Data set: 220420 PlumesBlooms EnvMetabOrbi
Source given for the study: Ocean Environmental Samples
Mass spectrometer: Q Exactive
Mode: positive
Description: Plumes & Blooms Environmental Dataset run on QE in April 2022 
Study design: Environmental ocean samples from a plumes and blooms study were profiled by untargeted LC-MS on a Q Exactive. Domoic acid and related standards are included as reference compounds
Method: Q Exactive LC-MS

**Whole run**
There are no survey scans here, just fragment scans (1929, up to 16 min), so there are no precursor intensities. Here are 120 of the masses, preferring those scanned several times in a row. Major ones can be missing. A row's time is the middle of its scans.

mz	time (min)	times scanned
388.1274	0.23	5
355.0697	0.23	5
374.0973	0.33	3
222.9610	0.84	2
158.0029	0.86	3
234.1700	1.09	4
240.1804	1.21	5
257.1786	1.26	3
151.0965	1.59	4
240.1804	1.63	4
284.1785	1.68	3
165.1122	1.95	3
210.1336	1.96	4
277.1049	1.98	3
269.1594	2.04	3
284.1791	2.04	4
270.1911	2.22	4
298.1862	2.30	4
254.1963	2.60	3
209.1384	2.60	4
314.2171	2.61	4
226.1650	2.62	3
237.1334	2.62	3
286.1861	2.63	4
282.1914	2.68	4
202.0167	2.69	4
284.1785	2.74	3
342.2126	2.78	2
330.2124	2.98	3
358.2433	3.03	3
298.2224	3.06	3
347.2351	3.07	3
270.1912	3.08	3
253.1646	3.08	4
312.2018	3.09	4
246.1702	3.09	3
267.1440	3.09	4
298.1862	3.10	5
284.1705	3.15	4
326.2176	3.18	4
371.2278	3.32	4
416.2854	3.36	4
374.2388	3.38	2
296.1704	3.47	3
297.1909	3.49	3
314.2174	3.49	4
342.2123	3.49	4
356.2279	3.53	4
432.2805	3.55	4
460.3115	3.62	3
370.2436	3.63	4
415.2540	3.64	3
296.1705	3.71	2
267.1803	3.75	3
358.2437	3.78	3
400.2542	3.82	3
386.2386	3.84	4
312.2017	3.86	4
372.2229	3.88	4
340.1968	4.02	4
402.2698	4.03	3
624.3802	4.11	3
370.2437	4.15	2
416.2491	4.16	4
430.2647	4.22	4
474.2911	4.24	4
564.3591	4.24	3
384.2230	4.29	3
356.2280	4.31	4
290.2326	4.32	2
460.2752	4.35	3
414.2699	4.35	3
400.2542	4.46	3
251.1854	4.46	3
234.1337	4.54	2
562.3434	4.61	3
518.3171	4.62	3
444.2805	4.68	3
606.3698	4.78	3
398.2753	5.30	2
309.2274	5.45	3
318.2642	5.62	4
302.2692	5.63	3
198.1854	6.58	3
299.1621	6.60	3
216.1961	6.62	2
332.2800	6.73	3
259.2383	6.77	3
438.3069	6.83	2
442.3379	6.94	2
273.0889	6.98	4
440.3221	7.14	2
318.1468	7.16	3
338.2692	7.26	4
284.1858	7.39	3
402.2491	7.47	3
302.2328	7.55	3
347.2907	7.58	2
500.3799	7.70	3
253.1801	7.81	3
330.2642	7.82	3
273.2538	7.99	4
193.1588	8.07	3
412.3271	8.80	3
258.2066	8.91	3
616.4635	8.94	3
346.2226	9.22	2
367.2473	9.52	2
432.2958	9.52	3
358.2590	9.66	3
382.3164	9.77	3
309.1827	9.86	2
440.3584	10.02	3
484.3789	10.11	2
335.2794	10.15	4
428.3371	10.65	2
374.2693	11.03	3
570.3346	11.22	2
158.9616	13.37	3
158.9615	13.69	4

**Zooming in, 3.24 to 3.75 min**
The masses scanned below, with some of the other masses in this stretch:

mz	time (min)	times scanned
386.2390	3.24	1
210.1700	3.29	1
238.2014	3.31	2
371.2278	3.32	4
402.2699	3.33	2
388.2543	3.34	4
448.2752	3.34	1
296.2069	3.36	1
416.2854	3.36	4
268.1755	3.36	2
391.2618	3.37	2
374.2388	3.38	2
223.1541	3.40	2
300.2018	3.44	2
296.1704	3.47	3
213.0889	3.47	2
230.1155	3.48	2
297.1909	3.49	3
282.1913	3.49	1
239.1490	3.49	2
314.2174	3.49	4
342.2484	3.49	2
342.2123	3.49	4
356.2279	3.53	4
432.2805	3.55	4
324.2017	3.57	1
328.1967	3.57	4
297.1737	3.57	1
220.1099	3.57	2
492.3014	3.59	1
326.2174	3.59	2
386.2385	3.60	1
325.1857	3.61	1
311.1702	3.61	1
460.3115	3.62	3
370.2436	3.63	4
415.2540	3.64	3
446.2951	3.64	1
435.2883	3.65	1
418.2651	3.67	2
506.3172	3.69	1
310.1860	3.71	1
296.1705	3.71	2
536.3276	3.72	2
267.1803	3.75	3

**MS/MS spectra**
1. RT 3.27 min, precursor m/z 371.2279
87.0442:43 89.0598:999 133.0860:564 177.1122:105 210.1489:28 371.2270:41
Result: Composition C16H35O9+; not identified further. Confidence 0.99.
Fragment ions:
m/z 371.2270 C16H35O9+ precursor
m/z 177.1122 C8H17O4+
m/z 89.0598 C4H9O2+
m/z 87.0442 C4H7O2+

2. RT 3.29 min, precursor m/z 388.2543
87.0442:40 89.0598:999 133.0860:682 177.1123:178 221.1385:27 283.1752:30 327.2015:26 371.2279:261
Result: Best structure, with high confidence: Octaethylene glycol, OCCOCCOCCOCCOCCOCCOCCOCCO (C16H34O9, [M+NH4]+). Confidence 0.91. Likely class: Organooxygen compounds.
Fragment ions:
m/z 371.2279 C16H35O9+
m/z 177.1123 C8H17O4+ from *CCOCCOCCOCCO
m/z 89.0598 C4H9O2+ from *CCOCCO
Candidates for C16H34O9 [M+NH4]+, with the chance of each:
91% Octaethylene glycol, OCCOCCOCCOCCOCCOCCOCCOCCO
9% none of these

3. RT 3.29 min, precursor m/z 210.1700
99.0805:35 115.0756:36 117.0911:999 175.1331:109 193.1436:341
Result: C9H24NO4+; most likely C9H20O4 as [M+NH4]+. No structure assigned. Confidence 0.98.
Fragment ions:
m/z 193.1436 C9H21O4+
m/z 175.1331 C9H19O3+
m/z 117.0911 C6H13O2+
Candidates for C9H20O4 [M+NH4]+, with the chance of each:
12% 1-[2-(2-hydroxypropoxy)propoxy]propan-2-ol, CC(O)COCC(C)OCC(C)O
8% 3-[3-(3-hydroxypropoxy)propoxy]propan-1-ol, OCCCOCCCOCCCO
80% none of these

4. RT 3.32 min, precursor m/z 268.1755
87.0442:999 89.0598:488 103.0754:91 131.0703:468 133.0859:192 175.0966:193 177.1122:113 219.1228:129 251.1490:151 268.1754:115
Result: C11H26NO6+; most likely C11H22O6 as [M+NH4]+. No structure assigned. Confidence 0.98.
Fragment ions:
m/z 268.1754 C11H26NO6+ precursor
m/z 251.1490 C11H23O6+
m/z 219.1228 C10H19O5+
m/z 177.1122 C8H17O4+
m/z 175.0966 C8H15O4+
m/z 131.0703 C6H11O3+
m/z 103.0754 C5H11O2+
m/z 89.0598 C4H9O2+
m/z 87.0442 C4H7O2+
Candidates for C11H22O6 [M+NH4]+, with the chance of each:
12% methyl 3-[2-[2-(2-methoxyethoxy)ethoxy]ethoxy]propanoate, COCCOCCOCCOCCC(=O)OC
88% none of these

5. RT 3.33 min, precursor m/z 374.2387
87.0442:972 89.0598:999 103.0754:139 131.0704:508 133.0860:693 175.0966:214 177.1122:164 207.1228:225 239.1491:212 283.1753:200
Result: C15H36NO9+; most likely C15H32O9 as [M+NH4]+. No structure assigned. Confidence 0.94.
Fragment ions:
m/z 283.1753 C12H27O7+
m/z 239.1491 C10H23O6+
m/z 177.1122 C8H17O4+
m/z 175.0966 C8H15O4+
m/z 131.0704 C6H11O3+
m/z 103.0754 C5H11O2+
m/z 89.0598 C4H9O2+
m/z 87.0442 C4H7O2+
Candidates for C15H32O9 [M+NH4]+, with the chance of each:
16% OCCOCCOCCOCCOCCOCCOCC(O)CO
84% none of these

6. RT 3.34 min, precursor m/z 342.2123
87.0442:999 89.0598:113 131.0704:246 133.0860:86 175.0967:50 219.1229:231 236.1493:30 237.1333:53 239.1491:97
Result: C14H32NO8+; most likely C14H28O8 as [M+NH4]+. No structure assigned. Confidence 0.98.
Fragment ions:
m/z 239.1491 C10H23O6+
m/z 237.1333 C10H21O6+
m/z 175.0967 C8H15O4+
m/z 131.0704 C6H11O3+
m/z 89.0598 C4H9O2+
m/z 87.0442 C4H7O2+
Candidates for C14H28O8 [M+NH4]+, with the chance of each:
34% formylmethyl hexaethylene glycol, O=CCOCCOCCOCCOCCOCCOCCO
5% O=C(O)CCCOCCOCCOCCOCCOCCO (in silico)
61% none of these

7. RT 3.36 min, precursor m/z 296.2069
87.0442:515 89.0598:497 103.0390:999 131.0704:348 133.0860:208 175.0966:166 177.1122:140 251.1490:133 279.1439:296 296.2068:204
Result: Ion formula probably C13H30NO6+. Confidence 0.88.
Fragment ions:
m/z 296.2068 C13H30NO6+ precursor
m/z 251.1490 C11H23O6+
m/z 177.1122 C8H17O4+
m/z 131.0704 C6H11O3+
m/z 103.0390 C4H7O3+
m/z 89.0598 C4H9O2+
m/z 87.0442 C4H7O2+

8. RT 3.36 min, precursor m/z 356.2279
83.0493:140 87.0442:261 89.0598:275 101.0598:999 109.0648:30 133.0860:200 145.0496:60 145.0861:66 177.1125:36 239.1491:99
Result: C15H34NO8+; most likely C15H30O8 as [M+NH4]+. No structure assigned. Confidence 0.98.
Fragment ions:
m/z 239.1491 C10H23O6+
m/z 145.0861 C7H13O3+
m/z 145.0496 C6H9O4+
m/z 101.0598 C5H9O2+
m/z 89.0598 C4H9O2+
m/z 87.0442 C4H7O2+
m/z 83.0493 C5H7O+
Candidates for C15H30O8 [M+NH4]+, with the chance of each:
12% OCCOCCOCCOCCOCCOCCOCC1CO1
6% O=CCCOCCOCCOCCOCCOCCOCCO (in silico)
4% CC(=O)COCCOCCOCCOCCOCCOCCO (in silico)
78% none of these

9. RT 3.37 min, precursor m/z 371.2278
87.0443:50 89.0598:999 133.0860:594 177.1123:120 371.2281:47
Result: Composition C16H35O9+; not identified further. Confidence 0.99.
Fragment ions:
m/z 371.2281 C16H35O9+ precursor
m/z 177.1123 C8H17O4+
m/z 89.0598 C4H9O2+
m/z 87.0443 C4H7O2+

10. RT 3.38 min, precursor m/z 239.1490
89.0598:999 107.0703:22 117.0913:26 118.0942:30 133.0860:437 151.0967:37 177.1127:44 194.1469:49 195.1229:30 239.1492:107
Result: Composition C10H23O6+; not identified further. Confidence 1.00.
Fragment ions:
m/z 239.1492 C10H23O6+ precursor
m/z 177.1127 C8H17O4+
m/z 89.0598 C4H9O2+

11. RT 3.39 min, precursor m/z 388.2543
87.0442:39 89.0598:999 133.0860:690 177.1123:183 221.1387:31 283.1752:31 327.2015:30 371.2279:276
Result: Best structure, with high confidence: Octaethylene glycol, OCCOCCOCCOCCOCCOCCOCCOCCO (C16H34O9, [M+NH4]+). Confidence 0.91.
Fragment ions:
m/z 371.2279 C16H35O9+
m/z 177.1123 C8H17O4+ from *CCOCCOCCOCCO
m/z 89.0598 C4H9O2+ from *CCOCCO
Candidates for C16H34O9 [M+NH4]+, with the chance of each:
91% Octaethylene glycol, OCCOCCOCCOCCOCCOCCOCCOCCO
9% none of these

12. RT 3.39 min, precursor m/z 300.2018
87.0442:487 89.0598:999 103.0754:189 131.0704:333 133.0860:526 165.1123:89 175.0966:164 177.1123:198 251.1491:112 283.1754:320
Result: C12H30NO7+; most likely C12H26O7 as [M+NH4]+. No structure assigned. Confidence 0.96.
Fragment ions:
m/z 283.1754 C12H27O7+
m/z 251.1491 C11H23O6+
m/z 165.1123 C7H17O4+
m/z 131.0704 C6H11O3+
m/z 103.0754 C5H11O2+
m/z 89.0598 C4H9O2+
m/z 87.0442 C4H7O2+
Candidates for C12H26O7 [M+NH4]+, with the chance of each:
27% COC(COCCOCCOCCOCCO)OC
73% none of these

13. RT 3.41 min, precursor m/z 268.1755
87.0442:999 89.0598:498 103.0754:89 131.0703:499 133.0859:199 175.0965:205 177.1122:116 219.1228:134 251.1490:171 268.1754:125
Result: C11H26NO6+; most likely C11H22O6 as [M+NH4]+. No structure assigned. Confidence 0.95.
Fragment ions:
m/z 268.1754 C11H26NO6+ precursor
m/z 251.1490 C11H23O6+
m/z 219.1228 C10H19O5+
m/z 177.1122 C8H17O4+
m/z 175.0965 C8H15O4+
m/z 131.0703 C6H11O3+
m/z 103.0754 C5H11O2+
m/z 89.0598 C4H9O2+
m/z 87.0442 C4H7O2+
Candidates for C11H22O6 [M+NH4]+, with the chance of each:
22% COCCOCCOCCOCCOCC=O
14% methyl 3-[2-[2-(2-methoxyethoxy)ethoxy]ethoxy]propanoate, COCCOCCOCCOCCC(=O)OC
64% none of these

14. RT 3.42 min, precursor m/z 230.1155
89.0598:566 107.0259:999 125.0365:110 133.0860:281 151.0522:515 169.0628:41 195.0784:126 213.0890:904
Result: Likely 2-[2-[2-(2-chloroethoxy)ethoxy]ethoxy]ethanol, OCCOCCOCCOCCCl (C8H17ClO4, [M+NH4]+). Confidence 0.72. Likely class: Organooxygen compounds.
Fragment ions:
m/z 213.0890 C8H18ClO4+
m/z 195.0784 C8H16ClO3+
m/z 169.0628 C6H14ClO3+ from *OCCOCCOCCCl
m/z 151.0522 C6H12ClO2+ from *CCOCCOCCCl
m/z 125.0365 C4H10ClO2+ from *OCCOCCCl
m/z 107.0259 C4H8ClO+ from *CCOCCCl
m/z 89.0598 C4H9O2+ from *CCOCCO
Candidates for C8H17ClO4 [M+NH4]+, with the chance of each:
72% 2-[2-[2-(2-chloroethoxy)ethoxy]ethoxy]ethanol, OCCOCCOCCOCCCl
28% none of these

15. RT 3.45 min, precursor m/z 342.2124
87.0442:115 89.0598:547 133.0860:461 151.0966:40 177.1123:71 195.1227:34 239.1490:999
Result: C14H32NO8+; most likely C14H28O8 as [M+NH4]+. No structure assigned. Confidence 0.85.
Fragment ions:
m/z 239.1490 C10H23O6+
m/z 177.1123 C8H17O4+
m/z 151.0966 C6H15O4+
m/z 89.0598 C4H9O2+
m/z 87.0442 C4H7O2+
Candidates for C14H28O8 [M+NH4]+, with the chance of each:
5% COC(=O)CCOCCOCCOCCOCCOCCO
4% CC(C)(OCCOCCOCCOCCOCCO)C(=O)O (in silico)
3% formylmethyl hexaethylene glycol, O=CCOCCOCCOCCOCCOCCOCCO
88% none of these

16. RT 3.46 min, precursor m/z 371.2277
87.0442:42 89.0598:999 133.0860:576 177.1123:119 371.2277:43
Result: Composition C16H35O9+; not identified further. Confidence 0.99.
Fragment ions:
m/z 371.2277 C16H35O9+ precursor
m/z 177.1123 C8H17O4+
m/z 89.0598 C4H9O2+
m/z 87.0442 C4H7O2+

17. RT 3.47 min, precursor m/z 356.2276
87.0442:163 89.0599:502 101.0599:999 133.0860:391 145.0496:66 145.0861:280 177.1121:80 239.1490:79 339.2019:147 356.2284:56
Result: C15H34NO8+; most likely C15H30O8 as [M+NH4]+. No structure assigned. Confidence 0.98.
Fragment ions:
m/z 356.2284 C15H34NO8+ precursor
m/z 339.2019 C15H31O8+
m/z 239.1490 C10H23O6+
m/z 177.1121 C8H17O4+
m/z 145.0861 C7H13O3+
m/z 145.0496 C6H9O4+
m/z 101.0599 C5H9O2+
m/z 89.0599 C4H9O2+
m/z 87.0442 C4H7O2+
Candidates for C15H30O8 [M+NH4]+, with the chance of each:
12% OCCOCCOCCOCCOCCOCCOCC1CO1
6% O=CCCOCCOCCOCCOCCOCCOCCO (in silico)
4% CC(=O)COCCOCCOCCOCCOCCOCCO (in silico)
78% none of these

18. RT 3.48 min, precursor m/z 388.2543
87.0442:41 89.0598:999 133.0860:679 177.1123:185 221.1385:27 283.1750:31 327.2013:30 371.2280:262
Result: Best structure, with high confidence: Octaethylene glycol, OCCOCCOCCOCCOCCOCCOCCOCCO (C16H34O9, [M+NH4]+). Confidence 0.91.
Fragment ions:
m/z 371.2280 C16H35O9+
m/z 177.1123 C8H17O4+ from *CCOCCOCCOCCO
m/z 89.0598 C4H9O2+ from *CCOCCO
m/z 87.0442 C4H7O2+
Candidates for C16H34O9 [M+NH4]+, with the chance of each:
91% Octaethylene glycol, OCCOCCOCCOCCOCCOCCOCCOCCO
9% none of these

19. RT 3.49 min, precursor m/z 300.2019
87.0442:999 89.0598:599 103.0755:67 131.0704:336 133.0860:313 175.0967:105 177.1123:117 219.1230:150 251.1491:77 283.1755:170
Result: C12H30NO7+; most likely C12H26O7 as [M+NH4]+. No structure assigned. Confidence 0.98.
Fragment ions:
m/z 283.1755 C12H27O7+
m/z 251.1491 C11H23O6+
m/z 219.1230 C10H19O5+
m/z 131.0704 C6H11O3+
m/z 103.0755 C5H11O2+
m/z 89.0598 C4H9O2+
m/z 87.0442 C4H7O2+
Candidates for C12H26O7 [M+NH4]+, with the chance of each:
27% COC(COCCOCCOCCOCCO)OC
73% none of these

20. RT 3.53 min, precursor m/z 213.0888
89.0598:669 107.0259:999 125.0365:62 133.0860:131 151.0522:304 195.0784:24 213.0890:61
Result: Appears at about the same time as scan 14, and the two masses fit one molecule, C8H17ClO4, as [M+NH4]+ there and [M+H]+ here. So this ion is probably C8H18ClO4+.
Fragment ions:
m/z 213.0890 C8H18ClO4+ precursor
m/z 151.0522 C6H12ClO2+
m/z 125.0365 C4H10ClO2+
m/z 107.0259 C4H8ClO+
m/z 89.0598 C4H9O2+
Candidates for C8H17ClO4 [M+H]+, with the chance of each:
53% 2-[2-[2-(2-chloroethoxy)ethoxy]ethoxy]ethanol, OCCOCCOCCOCCCl
47% none of these

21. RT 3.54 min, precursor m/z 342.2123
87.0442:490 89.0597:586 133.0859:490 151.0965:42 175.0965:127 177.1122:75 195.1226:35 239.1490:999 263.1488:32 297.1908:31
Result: C14H32NO8+; most likely C14H28O8 as [M+NH4]+. No structure assigned. Confidence 0.85.
Fragment ions:
m/z 239.1490 C10H23O6+
m/z 177.1122 C8H17O4+
m/z 175.0965 C8H15O4+
m/z 151.0965 C6H15O4+
m/z 89.0597 C4H9O2+
m/z 87.0442 C4H7O2+
Candidates for C14H28O8 [M+NH4]+, with the chance of each:
5% COC(=O)CCOCCOCCOCCOCCOCCO
4% CC(C)(OCCOCCOCCOCCOCCO)C(=O)O (in silico)
3% formylmethyl hexaethylene glycol, O=CCOCCOCCOCCOCCOCCOCCO
88% none of these

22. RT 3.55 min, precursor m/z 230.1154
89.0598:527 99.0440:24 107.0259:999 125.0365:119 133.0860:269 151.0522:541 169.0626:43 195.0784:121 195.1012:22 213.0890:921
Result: Likely 2-[2-[2-(2-chloroethoxy)ethoxy]ethoxy]ethanol, OCCOCCOCCOCCCl (C8H17ClO4, [M+NH4]+). Confidence 0.72.
Fragment ions:
m/z 213.0890 C8H18ClO4+
m/z 195.0784 C8H16ClO3+
m/z 169.0626 C6H14ClO3+ from *OCCOCCOCCCl
m/z 151.0522 C6H12ClO2+ from *CCOCCOCCCl
m/z 125.0365 C4H10ClO2+ from *OCCOCCCl
m/z 107.0259 C4H8ClO+ from *CCOCCCl
m/z 89.0598 C4H9O2+ from *CCOCCO
Candidates for C8H17ClO4 [M+NH4]+, with the chance of each:
72% 2-[2-[2-(2-chloroethoxy)ethoxy]ethoxy]ethanol, OCCOCCOCCOCCCl
28% none of these

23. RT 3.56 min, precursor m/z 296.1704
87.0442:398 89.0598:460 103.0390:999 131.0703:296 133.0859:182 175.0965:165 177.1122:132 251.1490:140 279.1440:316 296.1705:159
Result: Tentatively 1,4,7,10,13,16-hexaoxacyclooctadecan-2-one, O=C1COCCOCCOCCOCCOCCO1 (C12H22O7, [M+NH4]+). Confidence 0.66.
Fragment ions:
m/z 296.1705 C12H26NO7+ precursor
m/z 279.1440 C12H23O7+
m/z 251.1490 C11H23O6+
m/z 177.1122 C8H17O4+
m/z 175.0965 C8H15O4+
m/z 131.0703 C6H11O3+
m/z 103.0390 C4H7O3+
m/z 89.0598 C4H9O2+
m/z 87.0442 C4H7O2+
Candidates for C12H22O7 [M+NH4]+, with the chance of each:
66% 1,4,7,10,13,16-hexaoxacyclooctadecan-2-one, O=C1COCCOCCOCCOCCOCCO1
34% none of these

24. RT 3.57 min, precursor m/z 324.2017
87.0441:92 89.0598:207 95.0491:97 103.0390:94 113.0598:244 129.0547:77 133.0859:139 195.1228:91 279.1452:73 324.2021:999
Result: Ion formula probably C14H30NO7+. Confidence 0.57.
Fragment ions:
m/z 324.2021 C14H30NO7+ precursor
m/z 195.1228 C8H19O5+
m/z 129.0547 C6H9O3+
m/z 113.0598 C6H9O2+
m/z 103.0390 C4H7O3+
m/z 95.0491 C6H7O+
m/z 89.0598 C4H9O2+
m/z 87.0441 C4H7O2+

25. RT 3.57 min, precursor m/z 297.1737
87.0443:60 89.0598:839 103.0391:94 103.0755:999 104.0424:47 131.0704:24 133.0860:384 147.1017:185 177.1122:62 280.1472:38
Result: Tentatively 1,4,7,10,13,16-hexaoxacyclooctadecan-2-one, O=C1COCCOCCOCCOCCOCCO1 (C12H22O7, [M+NH4]+). What was isolated is the M+1 isotope of that ion. Confidence 0.59.

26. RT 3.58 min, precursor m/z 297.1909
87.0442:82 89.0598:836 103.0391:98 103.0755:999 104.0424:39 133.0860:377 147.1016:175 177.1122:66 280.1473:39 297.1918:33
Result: Likely hexaethylene glycol monomethyl ether, COCCOCCOCCOCCOCCOCCO (C13H28O7, [M+H]+). Confidence 0.75. Likely class: Organooxygen compounds.
Fragment ions:
m/z 297.1918 C13H29O7+ precursor
m/z 177.1122 C8H17O4+
m/z 147.1016 C7H15O3+ from *CCOCCOCCOC
m/z 103.0755 C5H11O2+ from *CCOCCOC
m/z 103.0391 C4H7O3+
m/z 89.0598 C4H9O2+
m/z 87.0442 C4H7O2+
Candidates for C13H28O7 [M+H]+, with the chance of each:
75% hexaethylene glycol monomethyl ether, COCCOCCOCCOCCOCCOCCO
25% none of these

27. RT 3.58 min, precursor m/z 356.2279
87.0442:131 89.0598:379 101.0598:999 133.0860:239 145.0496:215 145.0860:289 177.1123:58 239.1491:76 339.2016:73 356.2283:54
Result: C15H34NO8+; most likely C15H30O8 as [M+NH4]+. No structure assigned. Confidence 0.98.
Fragment ions:
m/z 356.2283 C15H34NO8+ precursor
m/z 339.2016 C15H31O8+
m/z 239.1491 C10H23O6+
m/z 177.1123 C8H17O4+
m/z 145.0860 C7H13O3+
m/z 145.0496 C6H9O4+
m/z 101.0598 C5H9O2+
m/z 89.0598 C4H9O2+
m/z 87.0442 C4H7O2+
Candidates for C15H30O8 [M+NH4]+, with the chance of each:
12% OCCOCCOCCOCCOCCOCCOCC1CO1
6% O=CCCOCCOCCOCCOCCOCCOCCO (in silico)
4% CC(=O)COCCOCCOCCOCCOCCOCCO (in silico)
78% none of these

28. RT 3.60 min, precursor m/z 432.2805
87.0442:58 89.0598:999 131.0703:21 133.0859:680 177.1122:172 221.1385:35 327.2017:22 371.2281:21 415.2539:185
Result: Likely Nonaethylene glycol, OCCOCCOCCOCCOCCOCCOCCOCCOCCO (C18H38O10, [M+NH4]+). Confidence 0.88.
Fragment ions:
m/z 415.2539 C18H39O10+
m/z 177.1122 C8H17O4+ from *CCOCCOCCOCCO
m/z 89.0598 C4H9O2+ from *CCOCCO
m/z 87.0442 C4H7O2+
Candidates for C18H38O10 [M+NH4]+, with the chance of each:
88% Nonaethylene glycol, OCCOCCOCCOCCOCCOCCOCCOCCOCCO
12% none of these

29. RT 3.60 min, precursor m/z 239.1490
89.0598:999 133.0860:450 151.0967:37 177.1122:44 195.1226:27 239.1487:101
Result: Composition C10H23O6+; not identified further. Confidence 1.00.
Fragment ions:
m/z 239.1487 C10H23O6+ precursor
m/z 177.1122 C8H17O4+
m/z 89.0598 C4H9O2+

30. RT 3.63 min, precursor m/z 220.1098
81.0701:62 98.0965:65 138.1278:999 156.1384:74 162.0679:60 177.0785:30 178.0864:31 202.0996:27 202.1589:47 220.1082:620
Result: Formula candidates: C9H19NO3P+, score 0.21. By mass alone: 156.1384 C9H18NO+, 138.1278 C9H16N+, 98.0965 C6H12N+, 81.0701 C6H9+.

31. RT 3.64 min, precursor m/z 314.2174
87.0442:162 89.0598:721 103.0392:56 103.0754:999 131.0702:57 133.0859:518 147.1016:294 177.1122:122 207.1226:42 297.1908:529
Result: Comes out with scan 26, and the two masses fit one molecule, C13H28O7, as [M+H]+ there and [M+NH4]+ here. Likely hexaethylene glycol monomethyl ether, COCCOCCOCCOCCOCCOCCO (C13H28O7, [M+NH4]+). Confidence 0.80.
Fragment ions:
m/z 297.1908 C13H29O7+
m/z 147.1016 C7H15O3+ from *CCOCCOCCOC
m/z 131.0702 C6H11O3+
m/z 103.0754 C5H11O2+ from *CCOCCOC
m/z 103.0392 C4H7O3+
m/z 89.0598 C4H9O2+
m/z 87.0442 C4H7O2+
Candidates for C13H28O7 [M+NH4]+, with the chance of each:
80% hexaethylene glycol monomethyl ether, COCCOCCOCCOCCOCCOCCO
20% none of these

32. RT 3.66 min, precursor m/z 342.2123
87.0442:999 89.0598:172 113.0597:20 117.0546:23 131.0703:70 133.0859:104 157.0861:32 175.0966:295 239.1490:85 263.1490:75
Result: C14H32NO8+; most likely C14H28O8 as [M+NH4]+. No structure assigned. Confidence 0.99.
Fragment ions:
m/z 263.1490 C12H23O6+
m/z 239.1490 C10H23O6+
m/z 175.0966 C8H15O4+
m/z 131.0703 C6H11O3+
m/z 89.0598 C4H9O2+
m/z 87.0442 C4H7O2+
Candidates for C14H28O8 [M+NH4]+, with the chance of each:
20% formylmethyl hexaethylene glycol, O=CCOCCOCCOCCOCCOCCOCCO
4% O=C(O)CCCOCCOCCOCCOCCOCCO (in silico)
4% 1,4,7,10,13,16-hexaoxacycloicosane-18,19-diol, OC1COCCOCCOCCOCCOCCOCC1O
72% none of these

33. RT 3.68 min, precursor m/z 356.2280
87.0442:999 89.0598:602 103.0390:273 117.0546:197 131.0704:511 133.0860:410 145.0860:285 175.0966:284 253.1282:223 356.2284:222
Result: C15H34NO8+; most likely C15H30O8 as [M+NH4]+. No structure assigned. Confidence 0.85.
Fragment ions:
m/z 356.2284 C15H34NO8+ precursor
m/z 253.1282 C10H21O7+
m/z 175.0966 C8H15O4+
m/z 145.0860 C7H13O3+
m/z 131.0704 C6H11O3+
m/z 117.0546 C5H9O3+
m/z 103.0390 C4H7O3+
m/z 89.0598 C4H9O2+
m/z 87.0442 C4H7O2+
Candidates for C15H30O8 [M+NH4]+, with the chance of each:
22% COCCOCCOCCOCCOCCOCCC(=O)OC
4% COCCOCCOCCOCCOCCOCCOCC=O
74% none of these

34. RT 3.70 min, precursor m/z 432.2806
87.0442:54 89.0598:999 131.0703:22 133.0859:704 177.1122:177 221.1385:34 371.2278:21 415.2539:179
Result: Likely Nonaethylene glycol, OCCOCCOCCOCCOCCOCCOCCOCCOCCO (C18H38O10, [M+NH4]+). Confidence 0.88. Likely class: Organooxygen compounds.
Fragment ions:
m/z 415.2539 C18H39O10+
m/z 177.1122 C8H17O4+ from *CCOCCOCCOCCO
m/z 89.0598 C4H9O2+ from *CCOCCO
m/z 87.0442 C4H7O2+
Candidates for C18H38O10 [M+NH4]+, with the chance of each:
88% Nonaethylene glycol, OCCOCCOCCOCCOCCOCCOCCOCCOCCO
12% none of these

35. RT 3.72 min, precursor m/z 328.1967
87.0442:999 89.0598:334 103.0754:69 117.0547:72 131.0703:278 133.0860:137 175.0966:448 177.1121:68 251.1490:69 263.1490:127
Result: C13H30NO8+; most likely C13H26O8 as [M+NH4]+. No structure assigned. A better scan would help confirm this. Confidence 0.91.
Fragment ions:
m/z 263.1490 C12H23O6+
m/z 251.1490 C11H23O6+
m/z 177.1121 C8H17O4+
m/z 175.0966 C8H15O4+
m/z 131.0703 C6H11O3+
m/z 117.0547 C5H9O3+
m/z 103.0754 C5H11O2+
m/z 89.0598 C4H9O2+
m/z 87.0442 C4H7O2+
Candidates for C13H26O8 [M+NH4]+, with the chance of each:
16% COC(=O)COCCOCCOCCOCCOCCO
84% none of these

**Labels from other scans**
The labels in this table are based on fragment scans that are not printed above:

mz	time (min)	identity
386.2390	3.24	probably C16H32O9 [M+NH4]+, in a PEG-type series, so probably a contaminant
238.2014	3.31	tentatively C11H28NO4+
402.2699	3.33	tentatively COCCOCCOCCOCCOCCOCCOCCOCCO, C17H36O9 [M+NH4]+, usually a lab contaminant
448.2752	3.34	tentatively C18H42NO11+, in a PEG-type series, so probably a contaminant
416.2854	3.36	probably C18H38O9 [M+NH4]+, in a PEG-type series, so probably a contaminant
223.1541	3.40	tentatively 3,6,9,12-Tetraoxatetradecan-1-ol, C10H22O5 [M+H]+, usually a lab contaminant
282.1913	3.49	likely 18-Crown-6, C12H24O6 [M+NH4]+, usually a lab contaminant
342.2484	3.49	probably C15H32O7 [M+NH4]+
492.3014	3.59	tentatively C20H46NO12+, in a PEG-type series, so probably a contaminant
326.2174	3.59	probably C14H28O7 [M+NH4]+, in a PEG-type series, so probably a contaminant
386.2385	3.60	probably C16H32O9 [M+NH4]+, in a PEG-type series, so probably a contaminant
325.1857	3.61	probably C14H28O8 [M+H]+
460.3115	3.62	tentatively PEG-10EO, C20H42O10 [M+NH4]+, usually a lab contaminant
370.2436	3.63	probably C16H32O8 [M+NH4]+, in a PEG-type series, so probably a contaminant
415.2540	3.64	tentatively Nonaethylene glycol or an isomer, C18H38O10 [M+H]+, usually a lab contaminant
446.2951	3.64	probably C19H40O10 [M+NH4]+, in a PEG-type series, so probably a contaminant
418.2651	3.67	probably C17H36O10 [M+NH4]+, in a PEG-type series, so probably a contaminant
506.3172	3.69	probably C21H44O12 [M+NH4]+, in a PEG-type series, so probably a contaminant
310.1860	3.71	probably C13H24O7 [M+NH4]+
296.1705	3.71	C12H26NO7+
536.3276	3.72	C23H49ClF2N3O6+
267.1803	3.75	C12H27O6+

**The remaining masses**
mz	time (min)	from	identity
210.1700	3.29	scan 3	probably C9H20O4 [M+NH4]+
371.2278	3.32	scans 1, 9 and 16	C16H35O9+
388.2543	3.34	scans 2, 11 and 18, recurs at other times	Octaethylene glycol, C16H34O9 [M+NH4]+, usually a lab contaminant (perhaps background, or a peak's tail)
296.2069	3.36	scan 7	tentatively C13H30NO6+
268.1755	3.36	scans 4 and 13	probably C11H22O6 [M+NH4]+, in a PEG-type series, so probably a contaminant
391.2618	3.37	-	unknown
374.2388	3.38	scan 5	probably C15H32O9 [M+NH4]+, in a PEG-type series, so probably a contaminant
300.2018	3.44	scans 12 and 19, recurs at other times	probably C12H26O7 [M+NH4]+ (perhaps background, or a peak's tail)
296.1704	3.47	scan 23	tentatively 1,4,7,10,13,16-hexaoxacyclooctadecan-2-one, C12H22O7 [M+NH4]+, usually a lab contaminant
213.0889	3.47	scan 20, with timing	probably [M+H]+ of the molecule that gives 230.1155 (C8H17ClO4), usually a lab contaminant
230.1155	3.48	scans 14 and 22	likely 2-[2-[2-(2-chloroethoxy)ethoxy]ethoxy]ethanol, C8H17ClO4 [M+NH4]+, usually a lab contaminant
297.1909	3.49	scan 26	likely hexaethylene glycol monomethyl ether, C13H28O7 [M+H]+, usually a lab contaminant
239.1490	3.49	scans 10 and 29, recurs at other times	C10H23O6+ (perhaps background, or a peak's tail)
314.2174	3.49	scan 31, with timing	probably [M+NH4]+ of the molecule that gives 297.1909 (likely hexaethylene glycol monomethyl ether), usually a lab contaminant
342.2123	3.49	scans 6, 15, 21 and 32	probably C14H28O8 [M+NH4]+, in a PEG-type series, so probably a contaminant
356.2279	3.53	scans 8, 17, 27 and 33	probably C15H30O8 [M+NH4]+, in a PEG-type series, so probably a contaminant
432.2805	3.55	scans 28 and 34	likely Nonaethylene glycol, C18H38O10 [M+NH4]+, usually a lab contaminant
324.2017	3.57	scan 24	tentatively C14H30NO7+
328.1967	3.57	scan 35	probably C13H26O8 [M+NH4]+
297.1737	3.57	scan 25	perhaps an isotope peak of C12H26NO7+
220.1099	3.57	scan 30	unknown
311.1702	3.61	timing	probably [M+H]+ of the molecule that gives 328.1967 (C13H26O8)
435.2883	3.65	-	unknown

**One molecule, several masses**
- At 3.48 min, 2 masses probably come from one molecule, likely 2-[2-[2-(2-chloroethoxy)ethoxy]ethoxy]ethanol (C8H17ClO4), usually a lab contaminant: 230.1155 [M+NH4]+ and 213.0889 [M+H]+.
- At 3.49 min, 2 masses probably come from one molecule, likely hexaethylene glycol monomethyl ether (C13H28O7), usually a lab contaminant: 297.1909 [M+H]+ and 314.2174 [M+NH4]+.
- At 3.57 min, 2 masses probably come from one molecule, C13H26O8: 328.1967 [M+NH4]+ and 311.1702 [M+H]+.